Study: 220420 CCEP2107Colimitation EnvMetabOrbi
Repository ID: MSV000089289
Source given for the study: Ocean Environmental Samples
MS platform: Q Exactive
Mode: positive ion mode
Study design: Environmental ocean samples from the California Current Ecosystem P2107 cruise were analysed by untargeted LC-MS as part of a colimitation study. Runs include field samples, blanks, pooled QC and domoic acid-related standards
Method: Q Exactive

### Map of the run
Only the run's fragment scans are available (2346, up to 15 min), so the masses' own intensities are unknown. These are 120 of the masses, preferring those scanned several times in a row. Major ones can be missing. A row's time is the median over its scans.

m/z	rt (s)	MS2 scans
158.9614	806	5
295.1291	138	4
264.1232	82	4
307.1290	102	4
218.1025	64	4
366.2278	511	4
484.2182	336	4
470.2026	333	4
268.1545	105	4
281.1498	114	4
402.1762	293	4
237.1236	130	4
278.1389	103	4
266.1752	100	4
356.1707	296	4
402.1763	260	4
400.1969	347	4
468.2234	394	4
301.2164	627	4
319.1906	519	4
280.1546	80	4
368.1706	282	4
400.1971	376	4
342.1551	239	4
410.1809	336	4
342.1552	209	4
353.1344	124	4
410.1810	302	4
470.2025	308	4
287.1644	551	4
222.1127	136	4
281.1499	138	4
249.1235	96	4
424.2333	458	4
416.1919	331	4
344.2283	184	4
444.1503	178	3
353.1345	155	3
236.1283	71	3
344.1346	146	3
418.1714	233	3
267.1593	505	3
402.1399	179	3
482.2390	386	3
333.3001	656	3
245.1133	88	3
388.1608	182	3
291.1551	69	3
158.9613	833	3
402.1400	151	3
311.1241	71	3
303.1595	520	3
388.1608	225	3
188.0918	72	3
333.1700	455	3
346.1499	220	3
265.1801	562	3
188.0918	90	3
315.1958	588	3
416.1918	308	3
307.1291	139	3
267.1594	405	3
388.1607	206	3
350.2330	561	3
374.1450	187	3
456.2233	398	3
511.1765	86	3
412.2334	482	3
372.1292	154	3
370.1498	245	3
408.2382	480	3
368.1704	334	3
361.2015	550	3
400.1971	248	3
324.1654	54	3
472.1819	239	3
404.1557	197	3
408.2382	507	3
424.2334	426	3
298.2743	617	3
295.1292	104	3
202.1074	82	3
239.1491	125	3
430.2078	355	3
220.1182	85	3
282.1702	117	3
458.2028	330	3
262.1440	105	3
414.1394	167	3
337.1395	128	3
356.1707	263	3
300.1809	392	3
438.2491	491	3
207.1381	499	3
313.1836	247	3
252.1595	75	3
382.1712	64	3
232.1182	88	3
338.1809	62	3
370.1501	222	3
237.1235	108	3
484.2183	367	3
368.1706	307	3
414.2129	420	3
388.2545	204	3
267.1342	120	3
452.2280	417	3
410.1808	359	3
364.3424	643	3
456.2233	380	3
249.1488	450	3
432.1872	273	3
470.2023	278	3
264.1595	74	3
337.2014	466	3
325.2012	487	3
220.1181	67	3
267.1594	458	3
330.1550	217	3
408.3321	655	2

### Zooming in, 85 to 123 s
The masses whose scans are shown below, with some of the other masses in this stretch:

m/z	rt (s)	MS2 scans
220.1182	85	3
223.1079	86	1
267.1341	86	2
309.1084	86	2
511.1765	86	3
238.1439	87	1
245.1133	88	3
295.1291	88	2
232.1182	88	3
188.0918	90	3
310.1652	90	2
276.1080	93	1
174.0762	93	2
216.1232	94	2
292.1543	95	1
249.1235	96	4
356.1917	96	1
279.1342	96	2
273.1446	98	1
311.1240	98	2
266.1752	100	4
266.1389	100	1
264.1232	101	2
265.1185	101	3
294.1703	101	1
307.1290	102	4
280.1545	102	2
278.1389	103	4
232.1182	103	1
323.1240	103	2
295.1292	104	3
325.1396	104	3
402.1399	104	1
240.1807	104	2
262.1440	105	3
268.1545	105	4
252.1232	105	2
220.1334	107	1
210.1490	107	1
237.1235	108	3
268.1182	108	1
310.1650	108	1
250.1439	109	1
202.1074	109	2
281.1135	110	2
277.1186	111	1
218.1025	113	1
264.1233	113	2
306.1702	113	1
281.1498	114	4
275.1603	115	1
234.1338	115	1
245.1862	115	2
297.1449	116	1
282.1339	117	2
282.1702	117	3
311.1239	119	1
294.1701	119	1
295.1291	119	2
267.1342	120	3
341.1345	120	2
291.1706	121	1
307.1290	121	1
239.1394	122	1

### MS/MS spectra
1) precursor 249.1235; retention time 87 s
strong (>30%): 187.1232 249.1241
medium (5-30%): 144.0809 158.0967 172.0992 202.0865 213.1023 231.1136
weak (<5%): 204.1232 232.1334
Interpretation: The ion is C13H17N2O3+.
Peak assignments:
144.0809 C10H10N+
158.0967 C11H12N+ loss of C2H5NO3
172.0992 C11H12N2+•
187.1232 C12H15N2+ loss of CH2O3
202.0865 C12H12NO2+ loss of CH5NO
213.1023 C13H13N2O+ loss of 2 H2O
231.1136 C13H15N2O2+ loss of H2O
249.1241 precursor

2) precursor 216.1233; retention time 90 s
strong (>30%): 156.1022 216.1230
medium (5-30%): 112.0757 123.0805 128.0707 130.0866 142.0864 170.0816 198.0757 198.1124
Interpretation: The ion is C10H18NO4+.
Peak assignments:
112.0757 C6H10NO+
123.0805 C8H11O+ loss of C2H7NO3
128.0707 C6H10NO2+ loss of C4H8O2
130.0866 C6H12NO2+ loss of C4H6O2
142.0864 C7H12NO2+ loss of C3H6O2
156.1022 C8H14NO2+ loss of C2H4O2
170.0816 C8H12NO3+ loss of C2H6O
198.1124 C10H16NO3+ loss of H2O
216.1230 precursor

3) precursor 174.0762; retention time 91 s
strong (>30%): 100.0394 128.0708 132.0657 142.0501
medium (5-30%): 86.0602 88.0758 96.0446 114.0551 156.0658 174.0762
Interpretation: The ion is C7H12NO4+.
Peak assignments:
86.0602 C4H8NO+ loss of C3H4O3
88.0758 C4H10NO+ loss of C3H2O3
96.0446 C5H6NO+ loss of C2H6O3
100.0394 C4H6NO2+ loss of C3H6O2
114.0551 C5H8NO2+ loss of C2H4O2
128.0708 C6H10NO2+ loss of CH2O2
132.0657 C5H10NO3+ loss of C2H2O
142.0501 C6H8NO3+ loss of CH4O
156.0658 C7H10NO3+ loss of H2O
174.0762 precursor

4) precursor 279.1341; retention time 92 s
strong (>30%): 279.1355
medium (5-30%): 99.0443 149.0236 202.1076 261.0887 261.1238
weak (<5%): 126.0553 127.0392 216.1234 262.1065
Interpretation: The ion is C14H19N2O4+.
Peak assignments:
99.0443 C5H7O2+
126.0553 C6H8NO2+
127.0392 C6H7O3+
149.0236 C8H5O3+
202.1076 C9H16NO4+ loss of C5H3N
261.1238 C14H17N2O3+ loss of H2O
279.1355 precursor

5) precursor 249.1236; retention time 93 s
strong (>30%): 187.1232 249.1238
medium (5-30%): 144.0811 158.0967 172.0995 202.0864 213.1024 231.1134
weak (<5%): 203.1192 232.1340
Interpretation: The ion is C13H17N2O3+.
Peak assignments:
144.0811 C10H10N+
158.0967 C11H12N+ loss of C2H5NO3
172.0995 C11H12N2+•
187.1232 C12H15N2+ loss of CH2O3
202.0864 C12H12NO2+ loss of CH5NO
213.1024 C13H13N2O+ loss of 2 H2O
231.1134 C13H15N2O2+ loss of H2O
249.1238 precursor

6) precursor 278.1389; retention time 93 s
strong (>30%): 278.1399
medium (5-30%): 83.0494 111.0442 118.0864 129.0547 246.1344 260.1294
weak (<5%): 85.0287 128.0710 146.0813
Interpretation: The ion is C15H20NO4+.
Peak assignments:
83.0494 C5H7O+
85.0287 C4H5O2+
111.0442 C6H7O2+
118.0864 C5H12NO2+
128.0710 C6H10NO2+
129.0547 C6H9O3+
146.0813 C6H12NO3+
260.1294 C15H18NO3+ loss of H2O
278.1399 precursor

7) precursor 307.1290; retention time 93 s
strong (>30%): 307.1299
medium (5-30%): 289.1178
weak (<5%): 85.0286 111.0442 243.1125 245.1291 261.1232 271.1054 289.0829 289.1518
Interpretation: The ion is C15H19N2O5+.
Peak assignments:
85.0286 C4H5O2+
111.0442 C6H7O2+
243.1125 C14H15N2O2+ loss of CH2O2 + H2O
245.1291 C14H17N2O2+ loss of CH2O3
261.1232 C14H17N2O3+ loss of CH2O2
289.1178 C15H17N2O4+ loss of H2O
307.1299 precursor

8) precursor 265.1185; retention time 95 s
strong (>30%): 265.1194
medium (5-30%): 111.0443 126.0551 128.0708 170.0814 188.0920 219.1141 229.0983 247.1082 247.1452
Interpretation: The ion is C13H17N2O4+.
Peak assignments:
111.0443 C6H7O2+
126.0551 C6H8NO2+
128.0708 C6H10NO2+
170.0814 C8H12NO3+ loss of C5H5NO
188.0920 C8H14NO4+ loss of C5H3N
219.1141 C12H15N2O2+ loss of CH2O2
229.0983 C13H13N2O2+ loss of 2 H2O
247.1082 C13H15N2O3+ loss of H2O
265.1194 precursor

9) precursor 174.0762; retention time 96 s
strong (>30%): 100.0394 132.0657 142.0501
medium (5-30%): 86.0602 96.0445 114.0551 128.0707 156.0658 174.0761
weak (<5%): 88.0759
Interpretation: Ion C7H12NO4+, likely [M+H]+ of C7H11NO4; structure open.
Peak assignments:
86.0602 C4H8NO+ loss of C3H4O3
88.0759 C4H10NO+ loss of C3H2O3
96.0445 C5H6NO+ loss of C2H6O3
100.0394 C4H6NO2+ loss of C3H6O2
114.0551 C5H8NO2+ loss of C2H4O2
128.0707 C6H10NO2+ loss of CH2O2
132.0657 C5H10NO3+ loss of C2H2O
142.0501 C6H8NO3+ loss of CH4O
156.0658 C7H10NO3+ loss of H2O
174.0761 precursor

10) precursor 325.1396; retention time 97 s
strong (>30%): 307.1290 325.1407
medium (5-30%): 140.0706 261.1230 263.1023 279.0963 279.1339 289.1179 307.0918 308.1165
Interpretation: The ion is C15H21N2O6+.
Peak assignments:
140.0706 C7H10NO2+
261.1230 C14H17N2O3+ loss of CH2O2 + H2O
263.1023 C13H15N2O4+ loss of C2H6O2
279.1339 C14H19N2O4+ loss of CH2O2
289.1179 C15H17N2O4+ loss of 2 H2O
307.1290 C15H19N2O5+ loss of H2O
325.1407 precursor

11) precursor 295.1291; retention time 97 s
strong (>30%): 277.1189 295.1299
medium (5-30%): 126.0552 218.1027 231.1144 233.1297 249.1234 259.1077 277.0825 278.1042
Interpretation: The ion is C14H19N2O5+.
Peak assignments:
126.0552 C6H8NO2+
218.1027 C9H16NO5+ loss of C5H3N
233.1297 C13H17N2O2+ loss of CH2O3
249.1234 C13H17N2O3+ loss of CH2O2
259.1077 C14H15N2O3+ loss of 2 H2O
277.1189 C14H17N2O4+ loss of H2O
295.1299 precursor

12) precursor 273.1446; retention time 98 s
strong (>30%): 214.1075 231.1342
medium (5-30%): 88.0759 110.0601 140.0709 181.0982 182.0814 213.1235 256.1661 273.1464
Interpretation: The ion is C12H21N2O5+.
Peak assignments:
88.0759 C4H10NO+
110.0601 C6H8NO+
140.0709 C7H10NO2+
181.0982 C9H13N2O2+ loss of C3H8O3
182.0814 C9H12NO3+ loss of C3H9NO2
213.1235 C10H17N2O3+ loss of C2H4O2
214.1075 C10H16NO4+ loss of C2H5NO
231.1342 C10H19N2O4+ loss of C2H2O
273.1464 precursor

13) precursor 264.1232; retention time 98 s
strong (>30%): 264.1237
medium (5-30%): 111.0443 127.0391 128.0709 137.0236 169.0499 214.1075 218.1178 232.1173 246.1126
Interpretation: The ion is C14H18NO4+.
Peak assignments:
111.0443 C6H7O2+
127.0391 C6H7O3+
128.0709 C6H10NO2+
137.0236 C7H5O3+
169.0499 C8H9O4+ loss of C6H9N
214.1075 C10H16NO4+ loss of C4H2
218.1178 C13H16NO2+ loss of CH2O2
246.1126 C14H16NO3+ loss of H2O
264.1237 precursor

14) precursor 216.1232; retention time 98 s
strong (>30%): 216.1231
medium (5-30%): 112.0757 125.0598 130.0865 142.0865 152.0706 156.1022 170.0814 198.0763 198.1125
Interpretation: The ion is C10H18NO4+.
Peak assignments:
112.0757 C6H10NO+
125.0598 C7H9O2+ loss of C3H9NO2
130.0865 C6H12NO2+ loss of C4H6O2
142.0865 C7H12NO2+ loss of C3H6O2
152.0706 C8H10NO2+
156.1022 C8H14NO2+ loss of C2H4O2
170.0814 C8H12NO3+ loss of C2H6O
198.1125 C10H16NO3+ loss of H2O
216.1231 precursor

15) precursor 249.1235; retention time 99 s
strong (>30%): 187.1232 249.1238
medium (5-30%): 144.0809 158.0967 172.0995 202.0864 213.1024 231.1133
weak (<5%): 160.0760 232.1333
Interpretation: The ion is C13H17N2O3+.
Peak assignments:
144.0809 C10H10N+
158.0967 C11H12N+ loss of C2H5NO3
160.0760 C10H10NO+ loss of C3H7NO2
172.0995 C11H12N2+•
187.1232 C12H15N2+ loss of CH2O3
202.0864 C12H12NO2+ loss of CH5NO
213.1024 C13H13N2O+ loss of 2 H2O
231.1133 C13H15N2O2+ loss of H2O
249.1238 precursor

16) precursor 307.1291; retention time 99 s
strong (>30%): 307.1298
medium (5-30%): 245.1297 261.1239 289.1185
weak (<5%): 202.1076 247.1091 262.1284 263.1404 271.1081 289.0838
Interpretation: The ion is C15H19N2O5+.
Peak assignments:
202.1076 C9H16NO4+
245.1297 C14H17N2O2+ loss of CH2O3
261.1239 C14H17N2O3+ loss of CH2O2
263.1404 C14H19N2O3+ loss of CO2
271.1081 C15H15N2O3+ loss of 2 H2O
289.1185 C15H17N2O4+ loss of H2O
307.1298 precursor

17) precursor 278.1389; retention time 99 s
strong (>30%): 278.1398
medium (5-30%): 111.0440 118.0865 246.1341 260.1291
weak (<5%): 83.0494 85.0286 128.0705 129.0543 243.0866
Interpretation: The ion is C15H20NO4+.
Peak assignments:
83.0494 C5H7O+
85.0286 C4H5O2+
111.0440 C6H7O2+
118.0865 C5H12NO2+
128.0705 C6H10NO2+
129.0543 C6H9O3+
260.1291 C15H18NO3+ loss of H2O
278.1398 precursor

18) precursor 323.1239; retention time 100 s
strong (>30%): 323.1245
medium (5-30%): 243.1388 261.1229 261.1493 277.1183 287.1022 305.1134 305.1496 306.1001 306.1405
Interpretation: The ion is C15H19N2O6+.
Peak assignments:
261.1229 C14H17N2O3+ loss of CH2O3
277.1183 C14H17N2O4+ loss of CH2O2
287.1022 C15H15N2O4+ loss of 2 H2O
305.1134 C15H17N2O5+ loss of H2O
323.1245 precursor

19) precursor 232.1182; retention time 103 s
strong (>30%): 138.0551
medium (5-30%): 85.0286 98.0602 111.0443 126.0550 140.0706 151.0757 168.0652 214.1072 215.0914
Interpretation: The ion is C10H18NO5+.
Peak assignments:
85.0286 C4H5O2+
98.0602 C5H8NO+
111.0443 C6H7O2+
126.0550 C6H8NO2+
138.0551 C7H8NO2+
140.0706 C7H10NO2+ loss of C3H8O3
151.0757 C9H11O2+
168.0652 C8H10NO3+
214.1072 C10H16NO4+ loss of H2O
215.0914 C10H15O5+ loss of NH3

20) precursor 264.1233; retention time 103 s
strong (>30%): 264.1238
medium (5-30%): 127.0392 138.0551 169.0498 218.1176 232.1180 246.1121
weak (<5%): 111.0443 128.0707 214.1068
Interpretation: The ion is C14H18NO4+.
Peak assignments:
111.0443 C6H7O2+
127.0392 C6H7O3+
128.0707 C6H10NO2+
138.0551 C7H8NO2+
169.0498 C8H9O4+ loss of C6H9N
214.1068 C10H16NO4+ loss of C4H2
218.1176 C13H16NO2+ loss of CH2O2
246.1121 C14H16NO3+ loss of H2O
264.1238 precursor

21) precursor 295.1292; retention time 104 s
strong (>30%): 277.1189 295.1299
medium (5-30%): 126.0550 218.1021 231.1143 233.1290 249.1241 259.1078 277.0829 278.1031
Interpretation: The ion is C14H19N2O5+.
Peak assignments:
126.0550 C6H8NO2+
218.1021 C9H16NO5+ loss of C5H3N
233.1290 C13H17N2O2+ loss of CH2O3
249.1241 C13H17N2O3+ loss of CH2O2
259.1078 C14H15N2O3+ loss of 2 H2O
277.1189 C14H17N2O4+ loss of H2O
278.1031 C14H16NO5+ loss of NH3
295.1299 precursor

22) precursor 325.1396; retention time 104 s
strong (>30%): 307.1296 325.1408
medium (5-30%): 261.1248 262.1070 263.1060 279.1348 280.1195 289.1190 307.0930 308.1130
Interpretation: Ion C15H21N2O6+, likely [M+H]+ of C15H20N2O6; structure open.
Peak assignments:
262.1070 C14H16NO4+ loss of CH5NO2
279.1348 C14H19N2O4+ loss of CH2O2
289.1190 C15H17N2O4+ loss of 2 H2O
307.1296 C15H19N2O5+ loss of H2O
308.1130 C15H18NO6+ loss of NH3
325.1408 precursor

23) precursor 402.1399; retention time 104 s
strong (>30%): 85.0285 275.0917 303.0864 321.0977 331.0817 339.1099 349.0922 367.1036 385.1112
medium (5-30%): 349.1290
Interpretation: Ion C17H24NO10+, likely [M+NH4]+ of C17H20O10; structure open.
Peak assignments:
85.0285 C4H5O2+
275.0917 C15H15O5+
303.0864 C16H15O6+
321.0977 C16H17O7+
331.0817 C17H15O7+
349.0922 C17H17O8+ loss of 2 H2O + NH3
367.1036 C17H19O9+ loss of H2O + NH3

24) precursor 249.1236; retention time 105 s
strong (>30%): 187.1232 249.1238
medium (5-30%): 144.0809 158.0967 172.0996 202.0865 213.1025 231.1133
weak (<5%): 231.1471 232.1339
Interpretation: The ion is C13H17N2O3+.
Peak assignments:
144.0809 C10H10N+
158.0967 C11H12N+ loss of C2H5NO3
172.0996 C11H12N2+•
187.1232 C12H15N2+ loss of CH2O3
202.0865 C12H12NO2+ loss of CH5NO
213.1025 C13H13N2O+ loss of 2 H2O
231.1133 C13H15N2O2+ loss of H2O
249.1238 precursor

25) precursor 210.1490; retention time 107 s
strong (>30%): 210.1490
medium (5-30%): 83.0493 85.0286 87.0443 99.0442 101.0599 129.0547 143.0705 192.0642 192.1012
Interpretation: The ion is C12H20NO2+.
Peak assignments:
83.0493 C5H7O+
85.0286 C4H5O2+
87.0443 C4H7O2+
99.0442 C5H7O2+
101.0599 C5H9O2+
210.1490 precursor

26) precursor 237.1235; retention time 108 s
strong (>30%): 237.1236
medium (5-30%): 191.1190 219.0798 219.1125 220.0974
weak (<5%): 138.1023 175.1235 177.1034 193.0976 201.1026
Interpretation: The ion is C12H17N2O3+.
Peak assignments:
175.1235 C11H15N2+ loss of CH2O3
177.1034 C10H13N2O+ loss of C2H4O2
191.1190 C11H15N2O+ loss of CH2O2
193.0976 C10H13N2O2+ loss of C2H4O
201.1026 C12H13N2O+ loss of 2 H2O
219.1125 C12H15N2O2+ loss of H2O
220.0974 C12H14NO3+ loss of NH3
237.1236 precursor

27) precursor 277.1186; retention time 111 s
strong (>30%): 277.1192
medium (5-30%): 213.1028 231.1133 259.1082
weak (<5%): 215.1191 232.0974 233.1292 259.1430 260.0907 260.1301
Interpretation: The ion is C14H17N2O4+.
Peak assignments:
213.1028 C13H13N2O+ loss of CH2O2 + H2O
215.1191 C13H15N2O+ loss of CH2O3
231.1133 C13H15N2O2+ loss of CH2O2
232.0974 C13H14NO3+ loss of CH3NO
233.1292 C13H17N2O2+ loss of CO2
259.1082 C14H15N2O3+ loss of H2O
277.1192 precursor

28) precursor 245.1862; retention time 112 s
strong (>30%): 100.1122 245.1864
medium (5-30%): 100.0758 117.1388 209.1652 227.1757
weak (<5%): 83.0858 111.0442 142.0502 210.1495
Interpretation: Ion C12H25N2O3+, likely [M+H]+ of C12H24N2O3; structure open.
Chance of each structure for C12H24N2O3 [M+H]+:
0.22 6-(6-aminohexylamino)-6-oxohexanoic acid, NCCCCCCNC(=O)CCCCC(=O)O (in silico)
0.78 not listed
Peak assignments:
83.0858 C6H11+
100.0758 C5H10NO+
100.1122 C6H14N+
111.0442 C6H7O2+
117.1388 C6H17N2+
209.1652 C12H21N2O+ loss of 2 H2O
210.1495 C12H20NO2+ loss of H2O + NH3
227.1757 C12H23N2O2+ loss of H2O
245.1864 precursor

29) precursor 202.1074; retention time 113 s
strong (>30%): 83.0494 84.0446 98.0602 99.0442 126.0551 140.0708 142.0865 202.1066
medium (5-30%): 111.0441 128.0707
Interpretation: The ion is C9H16NO4+. Possibly formed in the source.
Peak assignments:
83.0494 C5H7O+
84.0446 C4H6NO+
98.0602 C5H8NO+
99.0442 C5H7O2+
111.0441 C6H7O2+ loss of C3H9NO2
126.0551 C6H8NO2+ loss of C3H8O2
128.0707 C6H10NO2+ loss of C3H6O2
140.0708 C7H10NO2+ loss of C2H6O2
142.0865 C7H12NO2+ loss of C2H4O2
202.1066 precursor

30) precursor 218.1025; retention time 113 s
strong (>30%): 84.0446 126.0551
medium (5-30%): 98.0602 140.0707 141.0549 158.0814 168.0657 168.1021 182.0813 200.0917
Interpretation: The ion is C9H16NO5+.
Peak assignments:
84.0446 C4H6NO+
98.0602 C5H8NO+
126.0551 C6H8NO2+ loss of C3H8O3
140.0707 C7H10NO2+ loss of C2H6O3
141.0549 C7H9O3+ loss of C2H7NO2
158.0814 C7H12NO3+ loss of C2H4O2
168.0657 C8H10NO3+
182.0813 C9H12NO3+ loss of 2 H2O
200.0917 C9H14NO4+ loss of H2O

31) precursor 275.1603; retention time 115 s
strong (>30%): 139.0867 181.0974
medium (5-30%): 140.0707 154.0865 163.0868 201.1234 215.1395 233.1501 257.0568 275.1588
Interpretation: The ion is C12H23N2O5+.
Peak assignments:
139.0867 C7H11N2O+
140.0707 C7H10NO2+
154.0865 C8H12NO2+
163.0868 C9H11N2O+
181.0974 C9H13N2O2+
201.1234 C9H17N2O3+ loss of C3H6O2
215.1395 C10H19N2O3+ loss of C2H4O2
233.1501 C10H21N2O4+ loss of C2H2O
275.1588 precursor

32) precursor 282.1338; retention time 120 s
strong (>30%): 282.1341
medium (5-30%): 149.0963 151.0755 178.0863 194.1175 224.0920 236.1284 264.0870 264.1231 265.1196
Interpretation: Ion C14H20NO5+, likely [M+H]+ of C14H19NO5; structure open.
Chance of each structure for C14H19NO5 [M+H]+:
0.22 CC(=O)C=CC=C(C)C1CNC(C(=O)O)C1CC(=O)O (in silico)
0.78 not listed
Peak assignments:
149.0963 C10H13O+
151.0755 C9H11O2+
178.0863 C10H12NO2+
194.1175 C11H16NO2+ loss of C3H4O3
224.0920 C11H14NO4+ loss of C3H6O
236.1284 C13H18NO3+ loss of CH2O2
264.1231 C14H18NO4+ loss of H2O
282.1341 precursor

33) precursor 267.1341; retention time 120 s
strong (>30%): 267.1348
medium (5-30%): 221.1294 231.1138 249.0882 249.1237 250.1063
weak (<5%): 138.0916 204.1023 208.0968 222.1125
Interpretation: The ion is C13H19N2O4+.
Peak assignments:
138.0916 C8H12NO+
204.1023 C12H14NO2+ loss of CH5NO2
208.0968 C11H14NO3+ loss of C2H5NO
221.1294 C12H17N2O2+ loss of CH2O2
222.1125 C12H16NO3+ loss of CH3NO
231.1138 C13H15N2O2+ loss of 2 H2O
249.1237 C13H17N2O3+ loss of H2O
267.1348 precursor

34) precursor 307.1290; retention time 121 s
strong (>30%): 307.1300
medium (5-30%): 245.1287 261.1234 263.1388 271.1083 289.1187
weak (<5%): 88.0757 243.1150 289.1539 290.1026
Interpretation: The ion is C15H19N2O5+.
Peak assignments:
88.0757 C4H10NO+
245.1287 C14H17N2O2+ loss of CH2O3
261.1234 C14H17N2O3+ loss of CH2O2
263.1388 C14H19N2O3+ loss of CO2
271.1083 C15H15N2O3+ loss of 2 H2O
289.1187 C15H17N2O4+ loss of H2O
290.1026 C15H16NO5+ loss of NH3
307.1300 precursor

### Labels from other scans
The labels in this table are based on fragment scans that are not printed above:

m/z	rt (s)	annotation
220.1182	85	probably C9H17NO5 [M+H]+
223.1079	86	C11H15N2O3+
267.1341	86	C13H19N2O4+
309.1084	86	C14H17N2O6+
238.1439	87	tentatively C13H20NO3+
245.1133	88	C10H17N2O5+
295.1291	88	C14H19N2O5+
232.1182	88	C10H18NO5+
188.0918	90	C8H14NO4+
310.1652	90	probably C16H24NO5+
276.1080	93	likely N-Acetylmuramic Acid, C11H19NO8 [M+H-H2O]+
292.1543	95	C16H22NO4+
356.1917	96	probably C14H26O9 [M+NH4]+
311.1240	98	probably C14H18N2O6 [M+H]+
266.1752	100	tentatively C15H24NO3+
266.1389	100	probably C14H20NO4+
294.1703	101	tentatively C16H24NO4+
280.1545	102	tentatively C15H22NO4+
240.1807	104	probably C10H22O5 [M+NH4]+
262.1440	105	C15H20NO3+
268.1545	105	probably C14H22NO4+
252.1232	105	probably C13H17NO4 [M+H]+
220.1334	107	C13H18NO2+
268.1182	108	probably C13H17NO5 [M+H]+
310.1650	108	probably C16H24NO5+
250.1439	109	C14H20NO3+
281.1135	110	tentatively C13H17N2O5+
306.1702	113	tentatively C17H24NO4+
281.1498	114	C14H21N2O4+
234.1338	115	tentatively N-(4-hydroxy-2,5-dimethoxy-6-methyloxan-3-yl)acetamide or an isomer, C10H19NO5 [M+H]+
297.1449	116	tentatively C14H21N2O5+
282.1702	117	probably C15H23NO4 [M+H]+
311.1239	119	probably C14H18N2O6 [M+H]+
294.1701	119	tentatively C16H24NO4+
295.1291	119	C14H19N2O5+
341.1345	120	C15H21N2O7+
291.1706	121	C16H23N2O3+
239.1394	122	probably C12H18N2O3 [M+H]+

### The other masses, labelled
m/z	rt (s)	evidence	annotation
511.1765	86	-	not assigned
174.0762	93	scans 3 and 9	probably C7H11NO4 [M+H]+
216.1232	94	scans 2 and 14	C10H18NO4+
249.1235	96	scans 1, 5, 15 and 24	C13H17N2O3+
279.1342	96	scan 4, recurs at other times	C14H19N2O4+ (perhaps background, or a peak's tail)
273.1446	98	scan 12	C12H21N2O5+
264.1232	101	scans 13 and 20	C14H18NO4+
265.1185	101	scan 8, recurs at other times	C13H17N2O4+ (perhaps background, or a peak's tail)
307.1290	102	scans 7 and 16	C15H19N2O5+
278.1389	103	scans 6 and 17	C15H20NO4+
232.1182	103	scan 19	C10H18NO5+
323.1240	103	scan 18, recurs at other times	C15H19N2O6+ (perhaps background, or a peak's tail)
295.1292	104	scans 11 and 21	C14H19N2O5+
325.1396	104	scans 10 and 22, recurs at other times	probably C15H20N2O6 [M+H]+ (perhaps background, or a peak's tail)
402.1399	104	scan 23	probably C17H20O10 [M+NH4]+
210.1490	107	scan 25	C12H20NO2+
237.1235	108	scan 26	C12H17N2O3+
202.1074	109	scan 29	C9H16NO4+
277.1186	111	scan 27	C14H17N2O4+
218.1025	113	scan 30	C9H16NO5+
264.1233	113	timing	probably [M+H-H2O]+ of the molecule that gives 282.1339 (C14H19NO5)
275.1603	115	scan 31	C12H23N2O5+
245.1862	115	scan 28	probably C12H24N2O3 [M+H]+
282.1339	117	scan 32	probably C14H19NO5 [M+H]+
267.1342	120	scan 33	C13H19N2O4+
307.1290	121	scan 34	C15H19N2O5+

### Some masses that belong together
- At 117 s, 2 masses probably come from one molecule, C14H19NO5: 282.1339 [M+H]+ and 264.1233 [M+H-H2O]+.